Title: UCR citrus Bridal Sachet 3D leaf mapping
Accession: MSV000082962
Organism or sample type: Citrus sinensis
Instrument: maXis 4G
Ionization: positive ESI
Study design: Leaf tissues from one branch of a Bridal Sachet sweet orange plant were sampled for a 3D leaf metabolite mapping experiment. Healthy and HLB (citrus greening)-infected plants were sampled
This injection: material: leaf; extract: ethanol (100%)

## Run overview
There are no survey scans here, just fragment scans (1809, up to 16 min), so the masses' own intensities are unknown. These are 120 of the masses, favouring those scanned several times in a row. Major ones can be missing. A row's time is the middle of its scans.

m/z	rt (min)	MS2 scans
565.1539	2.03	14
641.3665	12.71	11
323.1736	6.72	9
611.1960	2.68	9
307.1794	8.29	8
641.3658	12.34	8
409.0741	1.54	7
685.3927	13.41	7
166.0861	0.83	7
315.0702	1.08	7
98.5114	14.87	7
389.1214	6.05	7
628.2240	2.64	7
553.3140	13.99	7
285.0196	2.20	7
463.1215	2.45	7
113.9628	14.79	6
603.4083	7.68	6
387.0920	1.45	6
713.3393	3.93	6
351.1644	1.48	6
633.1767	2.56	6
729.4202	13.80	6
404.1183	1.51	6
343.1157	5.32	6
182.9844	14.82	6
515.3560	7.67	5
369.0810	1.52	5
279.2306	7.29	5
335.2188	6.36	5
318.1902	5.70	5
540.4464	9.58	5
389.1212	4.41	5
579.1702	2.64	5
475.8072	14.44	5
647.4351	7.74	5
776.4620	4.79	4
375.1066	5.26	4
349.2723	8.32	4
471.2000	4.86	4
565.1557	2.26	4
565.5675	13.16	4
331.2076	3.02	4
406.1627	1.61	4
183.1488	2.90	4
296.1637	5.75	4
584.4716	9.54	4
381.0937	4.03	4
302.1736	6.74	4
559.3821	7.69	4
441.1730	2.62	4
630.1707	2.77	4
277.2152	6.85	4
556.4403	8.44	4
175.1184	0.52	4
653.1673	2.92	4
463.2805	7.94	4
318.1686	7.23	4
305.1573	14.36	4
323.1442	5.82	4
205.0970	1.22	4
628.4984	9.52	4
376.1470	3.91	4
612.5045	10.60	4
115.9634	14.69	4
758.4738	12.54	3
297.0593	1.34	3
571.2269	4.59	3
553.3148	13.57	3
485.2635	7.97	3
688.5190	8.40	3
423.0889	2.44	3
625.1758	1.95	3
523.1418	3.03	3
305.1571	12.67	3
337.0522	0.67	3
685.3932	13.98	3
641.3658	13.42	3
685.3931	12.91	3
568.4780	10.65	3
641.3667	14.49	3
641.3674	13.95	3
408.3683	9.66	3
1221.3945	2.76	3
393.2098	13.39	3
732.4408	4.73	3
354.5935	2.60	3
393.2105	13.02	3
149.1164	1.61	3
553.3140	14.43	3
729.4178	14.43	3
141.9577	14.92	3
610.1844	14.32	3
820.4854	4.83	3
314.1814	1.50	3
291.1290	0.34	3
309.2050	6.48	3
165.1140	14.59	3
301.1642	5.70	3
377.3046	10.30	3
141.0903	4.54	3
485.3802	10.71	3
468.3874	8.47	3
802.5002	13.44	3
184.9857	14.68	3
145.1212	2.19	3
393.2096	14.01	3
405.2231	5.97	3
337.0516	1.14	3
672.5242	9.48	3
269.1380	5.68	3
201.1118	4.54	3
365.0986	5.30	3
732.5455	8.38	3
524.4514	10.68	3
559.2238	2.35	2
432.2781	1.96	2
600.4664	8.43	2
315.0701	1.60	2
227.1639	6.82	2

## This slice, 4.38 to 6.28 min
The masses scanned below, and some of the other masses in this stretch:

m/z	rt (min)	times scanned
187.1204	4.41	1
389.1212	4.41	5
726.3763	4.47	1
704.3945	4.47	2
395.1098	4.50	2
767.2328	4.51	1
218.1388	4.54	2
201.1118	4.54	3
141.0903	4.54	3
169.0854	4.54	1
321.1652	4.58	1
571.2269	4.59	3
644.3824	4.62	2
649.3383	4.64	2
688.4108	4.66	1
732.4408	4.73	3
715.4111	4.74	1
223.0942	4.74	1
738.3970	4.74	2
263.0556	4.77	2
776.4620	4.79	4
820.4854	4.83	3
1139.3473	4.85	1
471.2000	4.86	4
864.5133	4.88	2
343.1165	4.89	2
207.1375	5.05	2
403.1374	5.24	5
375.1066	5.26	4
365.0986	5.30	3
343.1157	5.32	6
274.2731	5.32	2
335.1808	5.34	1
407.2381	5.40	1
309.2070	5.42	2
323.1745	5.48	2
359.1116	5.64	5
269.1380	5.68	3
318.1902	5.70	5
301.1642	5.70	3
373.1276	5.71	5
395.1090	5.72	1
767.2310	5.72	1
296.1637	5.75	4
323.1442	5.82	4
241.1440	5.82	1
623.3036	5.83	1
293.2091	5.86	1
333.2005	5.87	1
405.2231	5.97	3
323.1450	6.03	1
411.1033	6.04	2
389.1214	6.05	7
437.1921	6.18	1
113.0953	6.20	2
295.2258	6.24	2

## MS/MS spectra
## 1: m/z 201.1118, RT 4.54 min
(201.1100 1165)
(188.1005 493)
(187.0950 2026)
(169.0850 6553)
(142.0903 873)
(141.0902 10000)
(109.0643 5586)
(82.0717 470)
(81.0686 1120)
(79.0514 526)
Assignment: Likely formula C10H16O4 ([M+H]+, ion C10H17O4+).
Possible structures for C10H16O4 [M+H]+ (probability):
  dimethyl cyclohexanedicarboxylate, COC(=O)C1CCC(C(=O)OC)CC1 0.21
  dimethyl cyclohexane-1,1-dicarboxylate, COC(=O)C1(C(=O)OC)CCCCC1 0.08
  dimethyl (1R,2R)-cyclohexane-1,2-dicarboxylate, COC(=O)C1CCCCC1C(=O)OC 0.04
  dimethyl 3-methylcyclopentane-1,1-dicarboxylate, COC(=O)C1(C(=O)OC)CCC(C)C1 0.04
  something else 0.63
Peak formulas, by exact mass:
  201.1100 C10H17O4+ (precursor)
  187.0950 C9H15O4+
  169.0850 C9H13O3+
  141.0902 C8H13O2+
  109.0643 C7H9O+
  81.0686 C6H9+

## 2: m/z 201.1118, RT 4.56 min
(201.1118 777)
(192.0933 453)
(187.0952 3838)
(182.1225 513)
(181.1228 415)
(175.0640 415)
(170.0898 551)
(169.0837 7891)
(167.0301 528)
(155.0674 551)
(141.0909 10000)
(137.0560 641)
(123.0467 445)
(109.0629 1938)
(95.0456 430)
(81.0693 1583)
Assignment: Likely formula C10H16O4 ([M+H]+, ion C10H17O4+).
Possible structures for C10H16O4 [M+H]+ (probability):
  dimethyl cyclohexanedicarboxylate, COC(=O)C1CCC(C(=O)OC)CC1 0.21
  dimethyl cyclohexane-1,1-dicarboxylate, COC(=O)C1(C(=O)OC)CCCCC1 0.08
  dimethyl (1R,2R)-cyclohexane-1,2-dicarboxylate, COC(=O)C1CCCCC1C(=O)OC 0.04
  dimethyl 3-methylcyclopentane-1,1-dicarboxylate, COC(=O)C1(C(=O)OC)CCC(C)C1 0.04
  something else 0.63
Peak formulas, by exact mass:
  201.1118 C10H17O4+ (precursor)
  187.0952 C9H15O4+
  169.0837 C9H13O3+
  141.0909 C8H13O2+
  109.0629 C7H9O+
  81.0693 C6H9+

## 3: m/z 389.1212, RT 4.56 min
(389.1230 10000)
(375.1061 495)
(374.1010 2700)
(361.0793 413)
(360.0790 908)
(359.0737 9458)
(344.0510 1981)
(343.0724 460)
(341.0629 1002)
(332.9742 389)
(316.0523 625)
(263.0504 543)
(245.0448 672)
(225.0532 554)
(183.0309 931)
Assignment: Likely formula C20H20O8 ([M+H]+, ion C20H21O8+). Likely class: Flavonoids.
Peak formulas, by exact mass:
  389.1230 C20H21O8+ (precursor)
  359.0737 C18H15O8+
  341.0629 C18H13O7+
  245.0448 C13H9O5+
  225.0532 C14H9O3+

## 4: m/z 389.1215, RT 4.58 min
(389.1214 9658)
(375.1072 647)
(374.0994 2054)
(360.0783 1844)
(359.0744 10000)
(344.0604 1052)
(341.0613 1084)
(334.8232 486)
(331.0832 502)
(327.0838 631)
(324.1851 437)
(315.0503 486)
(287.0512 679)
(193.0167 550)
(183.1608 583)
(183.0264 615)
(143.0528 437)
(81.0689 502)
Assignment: Likely formula C20H20O8 ([M+H]+, ion C20H21O8+). Likely class: Flavonoids.
Peak formulas, by exact mass:
  389.1214 C20H21O8+ (precursor)
  375.1072 C19H19O8+
  359.0744 C18H15O8+
  341.0613 C18H13O7+
  331.0832 C17H15O7+
  327.0838 C18H15O6+
  315.0503 C16H11O7+
  287.0512 C15H11O6+
  183.0264 C8H7O5+
  81.0689 C6H9+

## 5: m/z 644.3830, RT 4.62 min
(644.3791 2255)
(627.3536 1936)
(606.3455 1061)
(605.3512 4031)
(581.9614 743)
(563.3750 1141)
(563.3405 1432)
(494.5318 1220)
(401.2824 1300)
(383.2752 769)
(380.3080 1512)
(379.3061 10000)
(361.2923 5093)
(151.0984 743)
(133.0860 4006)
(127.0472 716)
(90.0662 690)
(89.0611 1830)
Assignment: Losses from the precursor: NH3 to 627.3536.

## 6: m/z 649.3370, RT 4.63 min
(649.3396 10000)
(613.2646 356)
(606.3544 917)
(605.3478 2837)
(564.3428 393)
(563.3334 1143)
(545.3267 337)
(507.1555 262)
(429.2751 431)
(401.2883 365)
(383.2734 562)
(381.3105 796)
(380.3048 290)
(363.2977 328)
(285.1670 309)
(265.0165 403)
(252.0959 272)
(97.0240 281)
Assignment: Losses from the precursor: CO2 to 605.3478, C3H2O3 to 563.3334.

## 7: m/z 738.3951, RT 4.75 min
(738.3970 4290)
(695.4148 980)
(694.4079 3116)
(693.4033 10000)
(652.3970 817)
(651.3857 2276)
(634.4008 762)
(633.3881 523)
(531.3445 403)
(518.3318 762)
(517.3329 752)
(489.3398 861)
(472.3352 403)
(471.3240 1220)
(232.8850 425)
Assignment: Tentative composition C43H53N4O7+. What was isolated is the M+1 isotope of that ion.

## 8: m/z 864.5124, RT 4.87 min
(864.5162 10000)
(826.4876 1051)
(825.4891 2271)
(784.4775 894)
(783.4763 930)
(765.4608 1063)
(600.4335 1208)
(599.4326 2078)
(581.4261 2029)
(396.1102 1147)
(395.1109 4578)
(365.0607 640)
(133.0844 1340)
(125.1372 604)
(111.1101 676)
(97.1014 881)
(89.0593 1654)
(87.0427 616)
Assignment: Low-mass fragments fit 97.1014 C7H13+, 89.0593 C4H9O2+, 87.0427 C4H7O2+. Possible markers: 89.0593 (polyethylene glycol unit).

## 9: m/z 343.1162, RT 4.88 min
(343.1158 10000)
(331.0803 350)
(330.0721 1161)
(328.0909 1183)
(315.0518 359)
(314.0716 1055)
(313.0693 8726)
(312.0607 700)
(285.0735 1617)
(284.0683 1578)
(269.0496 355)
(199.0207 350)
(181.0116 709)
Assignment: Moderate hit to 6-Demethoxytangeretin, O(C)c1c(OC)cc(OC)c2c(=O)cc(-c3ccc(OC)cc3)oc12; C19H18O6 as [M+H]+. The formula is firmer than the structure. Class: Phenylpropanoids and polyketides / Flavonoids.
Peak formulas, by exact mass:
  343.1158 C19H19O6+ (precursor)
  313.0693 C17H13O6+
  285.0735 C16H13O5+
  181.0116 C8H5O5+

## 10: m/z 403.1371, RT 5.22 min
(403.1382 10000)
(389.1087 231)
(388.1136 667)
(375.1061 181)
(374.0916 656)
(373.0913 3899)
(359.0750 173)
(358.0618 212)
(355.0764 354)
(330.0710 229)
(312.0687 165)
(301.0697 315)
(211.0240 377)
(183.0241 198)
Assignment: Level 3: C21H22O8 | [M+H]+ | Nobiletin or isomer | COc1ccc(-c2cc(=O)c3c(OC)c(OC)c(OC)c(OC)c3o2)cc1OC.
Peak formulas, by exact mass:
  403.1382 C21H23O8+ (precursor)
  373.0913 C19H17O8+
  359.0750 C18H15O8+
  301.0697 C16H13O6+
  211.0240 C9H7O6+

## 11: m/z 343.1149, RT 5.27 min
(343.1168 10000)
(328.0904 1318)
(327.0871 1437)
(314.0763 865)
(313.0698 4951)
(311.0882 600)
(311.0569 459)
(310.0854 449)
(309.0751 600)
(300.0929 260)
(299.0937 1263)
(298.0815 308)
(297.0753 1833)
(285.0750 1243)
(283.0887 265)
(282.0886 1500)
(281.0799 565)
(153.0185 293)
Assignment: Tentative: Scutellarein tetramethyl ether (C19H18O6, [M+H]+), COc1c(OC)cc2oc(-c3ccc(OC)cc3)cc(=O)c2c1OC, or a close isomer. Class: Flavonoids.
Peak formulas, by exact mass:
  343.1168 C19H19O6+ (precursor)
  327.0871 C18H15O6+
  313.0698 C17H13O6+
  311.0882 C18H15O5+
  309.0751 C18H13O5+
  297.0753 C17H13O5+
  285.0750 C16H13O5+
  281.0799 C17H13O4+
  153.0185 C7H5O4+

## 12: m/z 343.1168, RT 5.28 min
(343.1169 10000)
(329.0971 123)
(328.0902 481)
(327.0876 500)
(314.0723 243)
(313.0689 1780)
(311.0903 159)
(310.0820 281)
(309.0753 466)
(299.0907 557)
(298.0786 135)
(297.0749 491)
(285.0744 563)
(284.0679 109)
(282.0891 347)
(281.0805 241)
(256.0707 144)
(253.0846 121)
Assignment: Neutral formula C19H18O6 ([M+H]+); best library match Scutellarein tetramethyl ether, SMILES COc1ccc(-c2cc(=O)c3c(OC)c(OC)c(OC)cc3o2)cc1.
Peak formulas, by exact mass:
  343.1169 C19H19O6+ (precursor)
  327.0876 C18H15O6+
  313.0689 C17H13O6+
  311.0903 C18H15O5+
  309.0753 C18H13O5+
  299.0907 C17H15O5+
  297.0749 C17H13O5+
  285.0744 C16H13O5+
  281.0805 C17H13O4+
  253.0846 C16H13O3+

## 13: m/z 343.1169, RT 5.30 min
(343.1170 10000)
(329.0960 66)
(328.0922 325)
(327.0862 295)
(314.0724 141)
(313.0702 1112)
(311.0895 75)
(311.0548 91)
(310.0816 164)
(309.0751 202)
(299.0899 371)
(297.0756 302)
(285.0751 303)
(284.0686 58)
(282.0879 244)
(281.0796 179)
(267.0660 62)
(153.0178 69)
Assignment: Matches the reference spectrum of Scutellarein tetramethyl ether. Formula C19H18O6, ion [M+H]+, structure COc1ccc(-c2cc(=O)c3c(OC)c(OC)c(OC)cc3o2)cc1. Stereochemistry is not determined.
Peak formulas, by exact mass:
  343.1170 C19H19O6+ (precursor)
  327.0862 C18H15O6+
  313.0702 C17H13O6+
  311.0895 C18H15O5+
  309.0751 C18H13O5+
  299.0899 C17H15O5+
  297.0756 C17H13O5+
  285.0751 C16H13O5+
  281.0796 C17H13O4+
  267.0660 C16H11O4+
  153.0178 C7H5O4+

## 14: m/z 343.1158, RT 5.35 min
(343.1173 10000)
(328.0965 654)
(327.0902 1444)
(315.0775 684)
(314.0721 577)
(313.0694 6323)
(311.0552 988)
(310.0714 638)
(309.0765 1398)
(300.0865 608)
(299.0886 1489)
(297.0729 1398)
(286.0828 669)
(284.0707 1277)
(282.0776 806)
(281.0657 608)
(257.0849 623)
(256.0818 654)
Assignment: Likely formula C19H18O6 ([M+H]+, ion C19H19O6+). Likely class: Flavonoids.
Possible structures for C19H18O6 [M+H]+ (probability):
  Scutellarein tetramethyl ether, COc1ccc(-c2cc(=O)c3c(OC)c(OC)c(OC)cc3o2)cc1 0.07
  2-(4-hydroxy-3-methylphenyl)-5,6,7-trimethoxychromen-4-one, COc1cc2oc(-c3ccc(O)c(C)c3)cc(=O)c2c(OC)c1OC 0.05
  6-Demethoxytangeretin, COc1ccc(-c2cc(=O)c3c(OC)cc(OC)c(OC)c3o2)cc1 0.03
  something else 0.85
Peak formulas, by exact mass:
  343.1173 C19H19O6+ (precursor)
  313.0694 C17H13O6+
  309.0765 C18H13O5+
  299.0886 C17H15O5+
  297.0729 C17H13O5+

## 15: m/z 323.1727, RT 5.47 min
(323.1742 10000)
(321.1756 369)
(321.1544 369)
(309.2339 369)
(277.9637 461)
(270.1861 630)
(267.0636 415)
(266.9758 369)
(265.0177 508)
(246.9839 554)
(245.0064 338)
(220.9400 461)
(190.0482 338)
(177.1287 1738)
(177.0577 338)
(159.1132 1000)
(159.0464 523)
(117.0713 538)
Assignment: Tentative composition C20H23N2O2+. This scan alone may not settle the call.

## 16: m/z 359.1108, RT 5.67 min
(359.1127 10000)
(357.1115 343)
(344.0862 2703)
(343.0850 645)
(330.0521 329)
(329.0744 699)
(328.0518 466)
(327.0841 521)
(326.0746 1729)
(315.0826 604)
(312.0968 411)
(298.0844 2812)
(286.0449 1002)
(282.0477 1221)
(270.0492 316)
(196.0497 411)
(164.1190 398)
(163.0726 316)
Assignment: Likely formula C19H18O7 ([M+H]+, ion C19H19O7+). Likely class: Flavonoids.
Possible structures for C19H18O7 [M+H]+ (probability):
  COc1cc(OC)c2c(=O)c(O)c(-c3ccc(OC)c(OC)c3)oc2c1 0.22
  something else 0.78
Peak formulas, by exact mass:
  359.1127 C19H19O7+ (precursor)
  327.0841 C18H15O6+
  315.0826 C17H15O6+

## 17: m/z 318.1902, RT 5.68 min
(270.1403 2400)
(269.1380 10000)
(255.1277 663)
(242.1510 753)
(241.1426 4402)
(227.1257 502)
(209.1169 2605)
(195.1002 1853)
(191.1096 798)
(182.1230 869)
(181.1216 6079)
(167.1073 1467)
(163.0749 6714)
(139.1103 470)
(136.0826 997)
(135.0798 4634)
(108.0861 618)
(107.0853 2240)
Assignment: Likely formula C15H24O6 ([M+NH4]+, ion C15H28NO6+).
Peak formulas, by exact mass:
  269.1380 C14H21O5+
  241.1426 C13H21O4+
  227.1257 C12H19O4+
  209.1169 C12H17O3+
  181.1216 C11H17O2+
  167.1073 C10H15O2+
  163.0749 C10H11O2+
  139.1103 C9H15O+
  135.0798 C9H11O+
  107.0853 C8H11+

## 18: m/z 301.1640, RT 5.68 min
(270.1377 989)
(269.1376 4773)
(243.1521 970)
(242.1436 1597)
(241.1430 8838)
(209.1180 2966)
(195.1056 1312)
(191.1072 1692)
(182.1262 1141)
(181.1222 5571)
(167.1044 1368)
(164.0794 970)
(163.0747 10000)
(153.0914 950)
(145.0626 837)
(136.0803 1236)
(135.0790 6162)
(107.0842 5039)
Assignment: Comes out with scan 17, and together they fit one molecule, C15H24O6, as [M+NH4]+ there and [M+H]+ here. So this ion is probably C15H25O6+.
Peak formulas, by exact mass:
  269.1376 C14H21O5+
  241.1430 C13H21O4+
  209.1180 C12H17O3+
  191.1072 C12H15O2+
  181.1222 C11H17O2+
  163.0747 C10H11O2+
  153.0914 C9H13O2+
  135.0790 C9H11O+
  107.0842 C8H11+

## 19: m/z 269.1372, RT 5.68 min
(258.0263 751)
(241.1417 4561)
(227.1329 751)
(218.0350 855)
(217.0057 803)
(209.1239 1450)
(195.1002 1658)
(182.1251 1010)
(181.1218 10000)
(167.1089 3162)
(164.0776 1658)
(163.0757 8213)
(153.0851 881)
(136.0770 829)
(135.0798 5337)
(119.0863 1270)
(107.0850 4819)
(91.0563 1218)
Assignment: The ion is C14H21O5+.
Peak formulas, by exact mass:
  241.1417 C13H21O4+
  195.1002 C11H15O3+
  181.1218 C11H17O2+
  163.0757 C10H11O2+
  135.0798 C9H11O+
  119.0863 C9H11+
  107.0850 C8H11+

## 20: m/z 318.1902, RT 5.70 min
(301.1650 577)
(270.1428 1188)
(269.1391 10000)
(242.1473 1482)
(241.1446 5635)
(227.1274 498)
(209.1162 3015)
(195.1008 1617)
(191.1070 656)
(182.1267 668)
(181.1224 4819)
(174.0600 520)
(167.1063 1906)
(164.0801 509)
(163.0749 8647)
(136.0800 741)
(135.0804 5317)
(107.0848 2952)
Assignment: Likely formula C15H24O6 ([M+NH4]+, ion C15H28NO6+).
Peak formulas, by exact mass:
  301.1650 C15H25O6+
  269.1391 C14H21O5+
  241.1446 C13H21O4+
  227.1274 C12H19O4+
  209.1162 C12H17O3+
  191.1070 C12H15O2+
  181.1224 C11H17O2+
  167.1063 C10H15O2+
  163.0749 C10H11O2+
  135.0804 C9H11O+
  107.0848 C8H11+

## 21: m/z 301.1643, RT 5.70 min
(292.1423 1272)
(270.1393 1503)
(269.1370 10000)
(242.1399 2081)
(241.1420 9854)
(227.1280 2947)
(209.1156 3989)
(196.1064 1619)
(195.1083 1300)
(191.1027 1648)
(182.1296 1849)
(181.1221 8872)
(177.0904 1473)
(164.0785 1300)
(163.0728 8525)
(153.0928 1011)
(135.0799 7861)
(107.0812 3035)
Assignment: Comes out with scan 17, and the two masses fit one molecule, C15H24O6, as [M+NH4]+ there and [M+H]+ here. The ion is then C15H25O6+.
Peak formulas, by exact mass:
  269.1370 C14H21O5+
  241.1420 C13H21O4+
  227.1280 C12H19O4+
  209.1156 C12H17O3+
  181.1221 C11H17O2+
  135.0799 C9H11O+

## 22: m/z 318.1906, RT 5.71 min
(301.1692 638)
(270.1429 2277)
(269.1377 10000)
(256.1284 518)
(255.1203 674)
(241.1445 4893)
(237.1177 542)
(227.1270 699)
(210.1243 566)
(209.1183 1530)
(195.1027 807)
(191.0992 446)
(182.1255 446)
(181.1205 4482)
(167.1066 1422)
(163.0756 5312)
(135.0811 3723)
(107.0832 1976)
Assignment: Likely formula C15H24O6 ([M+NH4]+, ion C15H28NO6+).
Peak formulas, by exact mass:
  269.1377 C14H21O5+
  255.1203 C13H19O5+
  241.1445 C13H21O4+
  227.1270 C12H19O4+
  209.1183 C12H17O3+
  181.1205 C11H17O2+
  167.1066 C10H15O2+
  163.0756 C10H11O2+
  135.0811 C9H11O+

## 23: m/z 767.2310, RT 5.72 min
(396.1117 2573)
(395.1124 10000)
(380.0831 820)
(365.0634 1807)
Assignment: The ion is C40H40NaO14+. Likely class: Flavonoids.

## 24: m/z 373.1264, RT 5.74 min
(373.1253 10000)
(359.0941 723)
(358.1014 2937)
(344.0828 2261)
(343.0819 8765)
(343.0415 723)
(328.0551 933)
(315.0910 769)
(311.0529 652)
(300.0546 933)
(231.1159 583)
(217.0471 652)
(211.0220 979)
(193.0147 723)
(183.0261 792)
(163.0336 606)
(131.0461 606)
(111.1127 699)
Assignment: [M+H]+ of C20H20O7; a weak lead is Tangeritin, COc1ccc(-c2cc(=O)c3c(OC)c(OC)c(OC)c(OC)c3o2)cc1 or something close to it. Likely class: Flavonoids.
Possible structures for C20H20O7 [M+H]+ (probability):
  Tangeritin, COc1ccc(-c2cc(=O)c3c(OC)c(OC)c(OC)c(OC)c3o2)cc1 0.21
  5,6,7,8-tetramethoxy-2-(3-methoxyphenyl)chromen-4-one, COc1cccc(-c2cc(=O)c3c(OC)c(OC)c(OC)c(OC)c3o2)c1 0.05
  something else 0.74
Peak formulas, by exact mass:
  373.1253 C20H21O7+ (precursor)
  343.0819 C18H15O7+
  311.0529 C17H11O6+
  231.1159 C18H15+
  217.0471 C12H9O4+
  211.0220 C9H7O6+

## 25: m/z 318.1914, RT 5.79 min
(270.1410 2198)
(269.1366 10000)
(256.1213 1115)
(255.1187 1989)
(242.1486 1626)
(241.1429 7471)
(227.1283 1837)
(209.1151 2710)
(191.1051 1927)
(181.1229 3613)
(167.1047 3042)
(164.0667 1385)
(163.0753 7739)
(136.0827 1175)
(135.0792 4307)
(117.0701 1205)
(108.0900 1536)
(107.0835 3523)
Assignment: Likely formula C15H24O6 ([M+NH4]+, ion C15H28NO6+).
Peak formulas, by exact mass:
  269.1366 C14H21O5+
  241.1429 C13H21O4+
  227.1283 C12H19O4+
  209.1151 C12H17O3+
  191.1051 C12H15O2+
  181.1229 C11H17O2+
  167.1047 C10H15O2+
  163.0753 C10H11O2+
  135.0792 C9H11O+
  117.0701 C9H9+

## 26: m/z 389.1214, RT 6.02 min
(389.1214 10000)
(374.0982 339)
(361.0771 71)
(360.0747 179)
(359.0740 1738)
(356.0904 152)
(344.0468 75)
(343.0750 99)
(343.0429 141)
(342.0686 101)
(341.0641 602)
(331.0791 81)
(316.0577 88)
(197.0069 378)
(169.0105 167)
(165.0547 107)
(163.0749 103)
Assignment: [M+H]+ of 5-Demethylnobiletin (C20H20O8); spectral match. COc1ccc(-c2cc(=O)c3c(O)c(OC)c(OC)c(OC)c3o2)cc1OC Regioisomers cannot be ruled out by MS2. Compound class: Flavonoids.
Peak formulas, by exact mass:
  389.1214 C20H21O8+ (precursor)
  359.0740 C18H15O8+
  341.0641 C18H13O7+
  331.0791 C17H15O7+
  197.0069 C8H5O6+
  165.0547 C9H9O3+
  163.0749 C10H11O2+

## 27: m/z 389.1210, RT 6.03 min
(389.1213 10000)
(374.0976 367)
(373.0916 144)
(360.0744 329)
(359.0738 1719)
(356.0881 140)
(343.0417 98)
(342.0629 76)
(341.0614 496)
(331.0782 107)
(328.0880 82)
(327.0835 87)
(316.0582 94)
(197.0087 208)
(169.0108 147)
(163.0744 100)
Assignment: Putatively 5-Demethylnobiletin (C20H20O8, [M+H]+): COc1ccc(-c2cc(=O)c3c(O)c(OC)c(OC)c(OC)c3o2)cc1OC.
Peak formulas, by exact mass:
  389.1213 C20H21O8+ (precursor)
  373.0916 C19H17O8+
  359.0738 C18H15O8+
  341.0614 C18H13O7+
  331.0782 C17H15O7+
  327.0835 C18H15O6+
  197.0087 C8H5O6+
  163.0744 C10H11O2+

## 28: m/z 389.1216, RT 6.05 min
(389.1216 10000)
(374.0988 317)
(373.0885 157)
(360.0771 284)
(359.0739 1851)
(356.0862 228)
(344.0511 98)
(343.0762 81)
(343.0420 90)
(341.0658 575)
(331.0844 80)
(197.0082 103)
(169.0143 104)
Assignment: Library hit: 5-Demethylnobiletin; C20H20O8; [M+H]+; COc1ccc(-c2cc(=O)c3c(O)c(OC)c(OC)c(OC)c3o2)cc1OC. Isomers are not excluded.
Peak formulas, by exact mass:
  389.1216 C20H21O8+ (precursor)
  373.0885 C19H17O8+
  359.0739 C18H15O8+
  341.0658 C18H13O7+
  197.0082 C8H5O6+

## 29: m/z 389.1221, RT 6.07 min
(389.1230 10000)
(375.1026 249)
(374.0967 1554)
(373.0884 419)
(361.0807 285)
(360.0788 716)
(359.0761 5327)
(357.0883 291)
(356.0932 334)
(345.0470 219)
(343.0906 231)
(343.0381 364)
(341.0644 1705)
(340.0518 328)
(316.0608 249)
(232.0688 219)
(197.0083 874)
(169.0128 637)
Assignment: Level 3: C20H20O8 | [M+H]+ | 5-Demethylnobiletin or isomer | COc1ccc(-c2cc(=O)c3c(O)c(OC)c(OC)c(OC)c3o2)cc1OC.
Peak formulas, by exact mass:
  389.1230 C20H21O8+ (precursor)
  373.0884 C19H17O8+
  359.0761 C18H15O8+
  341.0644 C18H13O7+
  197.0083 C8H5O6+
  169.0128 C7H5O5+

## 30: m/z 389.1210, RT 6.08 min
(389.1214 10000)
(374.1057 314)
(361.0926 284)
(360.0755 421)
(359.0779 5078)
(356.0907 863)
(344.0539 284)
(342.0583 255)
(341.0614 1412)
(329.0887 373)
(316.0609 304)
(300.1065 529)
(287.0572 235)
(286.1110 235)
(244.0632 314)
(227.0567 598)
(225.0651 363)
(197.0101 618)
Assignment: Likely formula C20H20O8 ([M+H]+, ion C20H21O8+). Likely class: Flavonoids.
Peak formulas, by exact mass:
  389.1214 C20H21O8+ (precursor)
  361.0926 C18H17O8+
  359.0779 C18H15O8+
  341.0614 C18H13O7+

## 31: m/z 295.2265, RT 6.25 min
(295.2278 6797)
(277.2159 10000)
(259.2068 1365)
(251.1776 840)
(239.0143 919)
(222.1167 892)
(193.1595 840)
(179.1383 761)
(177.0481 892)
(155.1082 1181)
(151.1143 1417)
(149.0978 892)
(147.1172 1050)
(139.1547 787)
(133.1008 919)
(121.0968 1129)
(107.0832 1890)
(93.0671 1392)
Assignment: The ion is C18H31O3+. Likely class: Fatty Acyls.
Peak formulas, by exact mass:
  295.2278 C18H31O3+ (precursor)
  277.2159 C18H29O2+
  259.2068 C18H27O+
  193.1595 C13H21O+
  147.1172 C11H15+
  133.1008 C10H13+

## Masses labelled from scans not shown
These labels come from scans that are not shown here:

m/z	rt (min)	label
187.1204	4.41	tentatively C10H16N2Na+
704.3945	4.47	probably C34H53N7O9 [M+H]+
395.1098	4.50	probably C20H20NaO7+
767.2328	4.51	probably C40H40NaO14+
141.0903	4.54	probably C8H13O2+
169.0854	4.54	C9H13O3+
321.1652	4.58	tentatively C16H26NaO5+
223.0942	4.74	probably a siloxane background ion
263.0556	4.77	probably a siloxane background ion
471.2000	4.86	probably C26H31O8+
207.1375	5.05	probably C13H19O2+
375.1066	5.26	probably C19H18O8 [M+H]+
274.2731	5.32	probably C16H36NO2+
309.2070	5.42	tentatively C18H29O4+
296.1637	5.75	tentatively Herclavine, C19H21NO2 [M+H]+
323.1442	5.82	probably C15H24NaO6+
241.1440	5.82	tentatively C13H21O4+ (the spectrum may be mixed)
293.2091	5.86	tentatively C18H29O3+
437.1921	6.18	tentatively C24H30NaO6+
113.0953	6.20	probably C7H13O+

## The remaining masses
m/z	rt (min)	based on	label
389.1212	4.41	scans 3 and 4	probably C20H20O8 [M+H]+
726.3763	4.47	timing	probably [M+Na]+ of the molecule that gives 704.3945 (C34H53N7O9)
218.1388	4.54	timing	probably [M+NH4]+ of the molecule that gives 201.1118 (C10H16O4)
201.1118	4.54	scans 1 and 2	probably C10H16O4 [M+H]+
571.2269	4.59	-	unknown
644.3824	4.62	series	probably an ethoxylated polymer, in a series with steps of C2H4O
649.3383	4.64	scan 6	unknown
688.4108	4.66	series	probably an ethoxylated polymer, in a series with steps of C2H4O
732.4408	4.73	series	probably an ethoxylated polymer, in a series with steps of C2H4O
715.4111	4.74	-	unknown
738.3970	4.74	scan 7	perhaps an isotope peak of C43H53N4O7+
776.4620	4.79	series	probably an ethoxylated polymer, in a series with steps of C2H4O
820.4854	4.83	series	probably an ethoxylated polymer, in a series with steps of C2H4O
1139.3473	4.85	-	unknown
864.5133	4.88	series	probably an ethoxylated polymer, in a series with steps of C2H4O
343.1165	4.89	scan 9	tentatively 6-Demethoxytangeretin or an isomer, C19H18O6 [M+H]+
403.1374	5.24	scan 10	tentatively Nobiletin or an isomer, C21H22O8 [M+H]+
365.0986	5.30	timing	probably [M+Na]+ of the molecule that gives 343.1157 (putatively Scutellarein tetramethyl ether)
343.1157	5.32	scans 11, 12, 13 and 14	putatively Scutellarein tetramethyl ether, C19H18O6 [M+H]+
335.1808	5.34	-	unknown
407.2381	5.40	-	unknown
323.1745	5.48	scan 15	tentatively C20H23N2O2+
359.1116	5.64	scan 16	probably C19H18O7 [M+H]+
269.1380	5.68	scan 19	C14H21O5+
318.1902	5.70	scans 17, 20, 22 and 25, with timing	probably [M+NH4]+ of the molecule that gives 301.1642 (C15H24O6)
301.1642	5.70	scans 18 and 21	probably C15H24O6 [M+H]+
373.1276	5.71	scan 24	tentatively Tangeritin or an isomer, C20H20O7 [M+H]+
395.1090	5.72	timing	probably [M+Na]+ of the molecule that gives 373.1276 (tentatively Tangeritin or an isomer)
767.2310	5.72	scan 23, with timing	probably [2M+Na]+ of the molecule that gives 373.1276 (tentatively Tangeritin or an isomer)
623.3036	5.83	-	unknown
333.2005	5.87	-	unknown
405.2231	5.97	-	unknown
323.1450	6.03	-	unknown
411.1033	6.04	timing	probably [M+Na]+ of the molecule that gives 389.1214 (putatively 5-Demethylnobiletin)
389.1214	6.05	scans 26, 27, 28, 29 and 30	putatively 5-Demethylnobiletin, C20H20O8 [M+H]+
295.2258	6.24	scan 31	C18H31O3+

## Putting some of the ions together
- At 4.47 min, 2 masses probably come from one molecule, C34H53N7O9: 704.3945 [M+H]+ and 726.3763 [M+Na]+.
- At 4.54 min, 2 masses probably come from one molecule, C10H16O4: 201.1118 [M+H]+ and 218.1388 [M+NH4]+.
- At 5.32 min, 2 masses probably come from one molecule, putatively Scutellarein tetramethyl ether (C19H18O6): 343.1157 [M+H]+ and 365.0986 [M+Na]+.
- At 5.70 min, 2 masses probably come from one molecule, C15H24O6: 301.1642 [M+H]+ and 318.1902 [M+NH4]+.
- At 5.71 min, 3 masses probably come from one molecule, tentatively Tangeritin or an isomer (C20H20O7): 373.1276 [M+H]+, 395.1090 [M+Na]+ and 767.2310 [2M+Na]+.
- At 6.05 min, 2 masses probably come from one molecule, putatively 5-Demethylnobiletin (C20H20O8): 389.1214 [M+H]+ and 411.1033 [M+Na]+.